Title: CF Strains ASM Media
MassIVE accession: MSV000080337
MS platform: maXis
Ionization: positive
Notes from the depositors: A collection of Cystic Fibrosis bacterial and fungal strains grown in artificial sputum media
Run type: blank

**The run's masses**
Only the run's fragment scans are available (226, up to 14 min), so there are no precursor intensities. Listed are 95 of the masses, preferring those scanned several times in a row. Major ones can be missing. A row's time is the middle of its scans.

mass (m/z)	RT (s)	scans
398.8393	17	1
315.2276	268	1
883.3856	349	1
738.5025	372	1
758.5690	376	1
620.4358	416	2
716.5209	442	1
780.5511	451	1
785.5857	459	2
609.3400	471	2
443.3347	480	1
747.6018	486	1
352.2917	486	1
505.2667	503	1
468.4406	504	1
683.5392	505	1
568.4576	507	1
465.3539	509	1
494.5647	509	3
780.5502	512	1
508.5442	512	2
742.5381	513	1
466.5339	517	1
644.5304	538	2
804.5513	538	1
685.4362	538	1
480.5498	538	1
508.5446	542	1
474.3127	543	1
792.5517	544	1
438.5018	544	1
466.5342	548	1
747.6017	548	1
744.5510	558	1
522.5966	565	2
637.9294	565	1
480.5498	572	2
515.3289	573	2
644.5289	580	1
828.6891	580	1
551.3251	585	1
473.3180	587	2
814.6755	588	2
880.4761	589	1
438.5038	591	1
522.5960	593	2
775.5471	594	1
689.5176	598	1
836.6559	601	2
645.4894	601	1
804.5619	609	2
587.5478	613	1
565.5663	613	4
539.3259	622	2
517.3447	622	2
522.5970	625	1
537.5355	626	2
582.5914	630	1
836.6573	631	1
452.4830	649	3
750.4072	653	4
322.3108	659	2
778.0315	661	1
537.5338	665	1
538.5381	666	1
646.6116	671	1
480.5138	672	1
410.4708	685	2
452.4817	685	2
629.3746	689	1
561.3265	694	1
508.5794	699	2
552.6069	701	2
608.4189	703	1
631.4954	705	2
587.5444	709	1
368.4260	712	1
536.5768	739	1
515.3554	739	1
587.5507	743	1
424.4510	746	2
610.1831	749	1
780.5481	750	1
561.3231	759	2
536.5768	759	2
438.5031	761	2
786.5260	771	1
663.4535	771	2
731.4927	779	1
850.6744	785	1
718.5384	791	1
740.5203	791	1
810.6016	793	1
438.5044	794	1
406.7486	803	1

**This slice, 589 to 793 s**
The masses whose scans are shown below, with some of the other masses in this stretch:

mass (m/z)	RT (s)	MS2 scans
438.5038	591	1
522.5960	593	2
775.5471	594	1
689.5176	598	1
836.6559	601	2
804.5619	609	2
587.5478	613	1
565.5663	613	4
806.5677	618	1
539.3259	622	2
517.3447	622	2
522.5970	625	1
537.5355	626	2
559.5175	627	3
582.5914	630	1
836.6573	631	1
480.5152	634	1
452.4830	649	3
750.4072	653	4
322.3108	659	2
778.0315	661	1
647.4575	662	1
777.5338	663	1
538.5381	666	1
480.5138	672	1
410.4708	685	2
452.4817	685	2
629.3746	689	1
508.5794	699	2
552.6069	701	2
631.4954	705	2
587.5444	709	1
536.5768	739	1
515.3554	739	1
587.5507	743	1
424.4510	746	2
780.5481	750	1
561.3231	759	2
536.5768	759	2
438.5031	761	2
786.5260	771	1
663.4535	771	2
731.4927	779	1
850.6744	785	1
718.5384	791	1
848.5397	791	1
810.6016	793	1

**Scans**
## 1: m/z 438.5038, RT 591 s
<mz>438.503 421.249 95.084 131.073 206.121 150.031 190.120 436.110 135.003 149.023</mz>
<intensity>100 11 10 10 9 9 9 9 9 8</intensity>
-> Tentative composition C30H64N+. This scan alone may not settle the call.

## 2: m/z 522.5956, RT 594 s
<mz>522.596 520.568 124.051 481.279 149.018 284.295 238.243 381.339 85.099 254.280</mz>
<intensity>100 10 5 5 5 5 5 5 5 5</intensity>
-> Tentative composition C36H76N+. This scan alone may not settle the call.

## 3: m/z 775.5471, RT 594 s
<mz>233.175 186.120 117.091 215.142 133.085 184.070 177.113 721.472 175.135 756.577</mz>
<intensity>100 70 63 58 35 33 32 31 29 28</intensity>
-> Unassigned.

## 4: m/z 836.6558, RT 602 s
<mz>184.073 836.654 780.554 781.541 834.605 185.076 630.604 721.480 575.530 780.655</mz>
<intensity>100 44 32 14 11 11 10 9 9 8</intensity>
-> Tentative composition C49H91NO7P+. Estimated probability 0.57.
Assigned peaks: m/z 184.073 C5H15NO4P+ | m/z 836.654 C49H91NO7P+ precursor

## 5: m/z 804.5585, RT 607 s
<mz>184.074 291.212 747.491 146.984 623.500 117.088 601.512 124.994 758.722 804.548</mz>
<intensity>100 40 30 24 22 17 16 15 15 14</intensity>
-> Tentative composition C44H80NNaO8P+. Another ion of the same compound would help confirm this. Estimated probability 0.71.
Assigned peaks: m/z 146.984 C4H4O4P+ | m/z 291.212 C22H27+ | m/z 747.491 C41H73NaO8P+ loss of C3H7N | m/z 804.548 C44H80NNaO8P+ precursor

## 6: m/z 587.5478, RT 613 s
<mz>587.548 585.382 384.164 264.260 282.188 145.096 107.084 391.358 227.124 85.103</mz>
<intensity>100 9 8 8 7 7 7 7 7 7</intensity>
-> Tentative composition C36H72N2NaO2+. Another ion of the same compound would help confirm this.

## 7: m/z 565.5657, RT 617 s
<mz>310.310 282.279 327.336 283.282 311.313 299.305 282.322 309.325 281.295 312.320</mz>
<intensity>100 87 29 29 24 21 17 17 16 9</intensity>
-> Tentative composition C36H73N2O2+. Estimated probability 0.57.
Structure candidates for C36H72N2O2 [M+H]+, most likely first: N-[4-(hexadecanoylamino)butyl]hexadecanamide, CCCCCCCCCCCCCCCC(=O)NCCCCNC(=O)CCCCCCCCCCCCCCC (0.19) | N-[2-(hexadecanoylamino)ethyl]octadecanamide, CCCCCCCCCCCCCCCCCC(=O)NCCNC(=O)CCCCCCCCCCCCCCC (0.15) | other (0.66)
Assigned peaks: m/z 281.295 C18H37N2+ | m/z 282.279 C18H36NO+ | m/z 299.305 C18H39N2O+ | m/z 309.325 C20H41N2+ | m/z 310.310 C20H40NO+ | m/z 327.336 C20H43N2O+

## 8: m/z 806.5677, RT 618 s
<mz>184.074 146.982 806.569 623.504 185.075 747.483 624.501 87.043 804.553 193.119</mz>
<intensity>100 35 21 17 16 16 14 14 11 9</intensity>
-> Ion C46H81NO8P+, likely [M+H]+ of C46H80NO8P; structure open. Estimated probability 0.78. Class: Glycerophospholipids.
Assigned peaks: m/z 87.043 C4H7O2+ | m/z 184.074 C5H15NO4P+ | m/z 806.569 C46H81NO8P+ precursor

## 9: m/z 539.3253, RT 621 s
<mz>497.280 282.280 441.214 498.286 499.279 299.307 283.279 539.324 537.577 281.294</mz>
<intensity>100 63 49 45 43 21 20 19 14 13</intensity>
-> Tentative composition C31H49NaO4P+. Another ion of the same compound would help confirm this.

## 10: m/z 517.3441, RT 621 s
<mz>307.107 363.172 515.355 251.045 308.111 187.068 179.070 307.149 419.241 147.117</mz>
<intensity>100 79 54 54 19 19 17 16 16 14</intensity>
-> Ion C31H50O4P+, likely [M+H]+ of C31H49O4P; structure open. This scan alone may not settle the call. Estimated probability 0.88.
Structure candidates for C31H49O4P [M+H]+, most likely first: CC(C)OP(=O)(Oc1ccc(C(C)(C)C)cc1C(C)(C)C)Oc1ccc(C(C)(C)C)cc1C(C)(C)C (in silico) (0.13) | CCCOP(=O)(Oc1ccc(C(C)(C)C)cc1C(C)(C)C)Oc1ccc(C(C)(C)C)cc1C(C)(C)C (in silico) (0.06) | other (0.81)
Assigned peaks: m/z 147.117 C11H15+ | m/z 251.045 C12H12O4P+ | m/z 307.107 C16H20O4P+ | m/z 363.172 C20H28O4P+

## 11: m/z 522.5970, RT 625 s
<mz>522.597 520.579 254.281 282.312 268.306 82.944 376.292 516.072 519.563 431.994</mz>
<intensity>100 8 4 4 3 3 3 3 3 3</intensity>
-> Tentative composition C36H76N+.

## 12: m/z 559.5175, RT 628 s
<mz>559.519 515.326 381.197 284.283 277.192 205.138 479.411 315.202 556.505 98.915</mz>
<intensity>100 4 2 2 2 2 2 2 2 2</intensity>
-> Tentative composition C34H68N2NaO2+. Another ion of the same compound would help confirm this.

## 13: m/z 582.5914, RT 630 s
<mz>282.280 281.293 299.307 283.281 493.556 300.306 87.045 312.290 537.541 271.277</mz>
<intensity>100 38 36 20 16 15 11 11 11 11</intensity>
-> Tentative composition C36H76N3O2+. Another ion of the same compound would help confirm this. Estimated probability 0.85.
Assigned peaks: m/z 87.045 C4H7O2+ | m/z 281.293 C18H37N2+ | m/z 282.280 C18H36NO+ | m/z 299.307 C18H39N2O+ | m/z 312.290 C19H38NO2+

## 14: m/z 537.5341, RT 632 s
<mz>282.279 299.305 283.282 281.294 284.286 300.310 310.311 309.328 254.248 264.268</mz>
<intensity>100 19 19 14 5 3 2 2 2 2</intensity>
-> Tentatively N-[2-(hexadecanoylamino)ethyl]hexadecanamide, CCCCCCCCCCCCCCCC(=O)NCCNC(=O)CCCCCCCCCCCCCCC or a related isomer (C34H68N2O2, [M+H]+). Estimated probability 0.67. Class: Fatty Acyls.
Assigned peaks: m/z 281.294 C18H37N2+ | m/z 282.279 C18H36NO+ | m/z 299.305 C18H39N2O+

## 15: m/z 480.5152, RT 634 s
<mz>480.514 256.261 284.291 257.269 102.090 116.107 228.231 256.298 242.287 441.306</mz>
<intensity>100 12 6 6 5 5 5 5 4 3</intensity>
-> Tentative composition C32H66NO+. This scan alone may not settle the call.

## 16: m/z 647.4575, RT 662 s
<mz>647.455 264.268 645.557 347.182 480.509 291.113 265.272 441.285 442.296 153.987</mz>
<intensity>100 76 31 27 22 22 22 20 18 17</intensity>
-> Unassigned.

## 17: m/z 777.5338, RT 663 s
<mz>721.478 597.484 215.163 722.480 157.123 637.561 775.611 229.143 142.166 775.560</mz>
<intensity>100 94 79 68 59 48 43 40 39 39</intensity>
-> By mass alone: 157.123 C9H17O2+.

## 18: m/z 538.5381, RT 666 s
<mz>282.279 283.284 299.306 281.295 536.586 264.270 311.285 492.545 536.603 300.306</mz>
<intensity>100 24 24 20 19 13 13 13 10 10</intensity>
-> Tentative composition C34H69N2O2+. What was isolated is the M+1 isotope of that ion. Estimated probability 0.65.

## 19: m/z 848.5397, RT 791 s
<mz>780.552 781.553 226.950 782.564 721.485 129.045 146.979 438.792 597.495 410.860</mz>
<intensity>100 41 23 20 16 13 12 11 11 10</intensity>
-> Tentative composition C45H80NNaO10P+. Another ion of the same compound would help confirm this. Estimated probability 0.60.
Assigned peaks: m/z 597.495 C34H71NaO4P+

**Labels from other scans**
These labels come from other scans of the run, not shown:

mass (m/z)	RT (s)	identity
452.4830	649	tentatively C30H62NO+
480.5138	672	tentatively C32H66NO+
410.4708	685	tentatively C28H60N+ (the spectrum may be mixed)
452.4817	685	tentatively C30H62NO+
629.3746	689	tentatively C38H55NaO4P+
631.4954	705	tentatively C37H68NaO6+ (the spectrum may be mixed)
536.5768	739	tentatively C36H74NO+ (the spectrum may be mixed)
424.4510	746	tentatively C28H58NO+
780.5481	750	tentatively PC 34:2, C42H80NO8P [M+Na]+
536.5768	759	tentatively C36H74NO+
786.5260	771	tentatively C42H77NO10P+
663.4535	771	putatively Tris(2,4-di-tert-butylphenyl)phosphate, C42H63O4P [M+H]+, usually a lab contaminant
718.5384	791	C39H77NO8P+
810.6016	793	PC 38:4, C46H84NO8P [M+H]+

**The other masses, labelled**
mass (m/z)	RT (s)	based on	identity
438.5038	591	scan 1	tentatively C30H64N+
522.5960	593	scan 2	tentatively C36H76N+
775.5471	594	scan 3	no label
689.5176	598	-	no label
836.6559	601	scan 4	tentatively C49H91NO7P+
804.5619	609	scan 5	tentatively C44H80NNaO8P+
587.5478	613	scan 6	tentatively C36H72N2NaO2+
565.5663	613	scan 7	tentatively C36H73N2O2+
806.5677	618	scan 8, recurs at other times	probably C46H80NO8P [M+H]+ (perhaps background, or a peak's tail)
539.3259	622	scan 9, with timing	probably [M+Na]+ of the molecule that gives 517.3447 (C31H49O4P)
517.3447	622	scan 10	probably C31H49O4P [M+H]+
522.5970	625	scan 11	tentatively C36H76N+
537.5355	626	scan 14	tentatively N-[2-(hexadecanoylamino)ethyl]hexadecanamide or an isomer, C34H68N2O2 [M+H]+, usually a lab contaminant
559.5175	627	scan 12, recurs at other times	tentatively C34H68N2NaO2+ (perhaps background, or a peak's tail)
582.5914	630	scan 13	tentatively C36H76N3O2+
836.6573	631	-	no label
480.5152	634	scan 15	tentatively C32H66NO+
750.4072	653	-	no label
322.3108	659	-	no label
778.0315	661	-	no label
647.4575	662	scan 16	no label
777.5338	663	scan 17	no label
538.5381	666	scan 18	perhaps an isotope peak of C34H69N2O2+
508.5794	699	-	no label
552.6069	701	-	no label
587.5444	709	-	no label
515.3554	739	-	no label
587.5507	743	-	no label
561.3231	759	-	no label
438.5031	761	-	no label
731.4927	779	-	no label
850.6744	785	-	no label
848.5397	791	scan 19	tentatively C45H80NNaO10P+

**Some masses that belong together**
- At 622 s, 2 masses probably come from one molecule, C31H49O4P: 517.3447 [M+H]+ and 539.3259 [M+Na]+.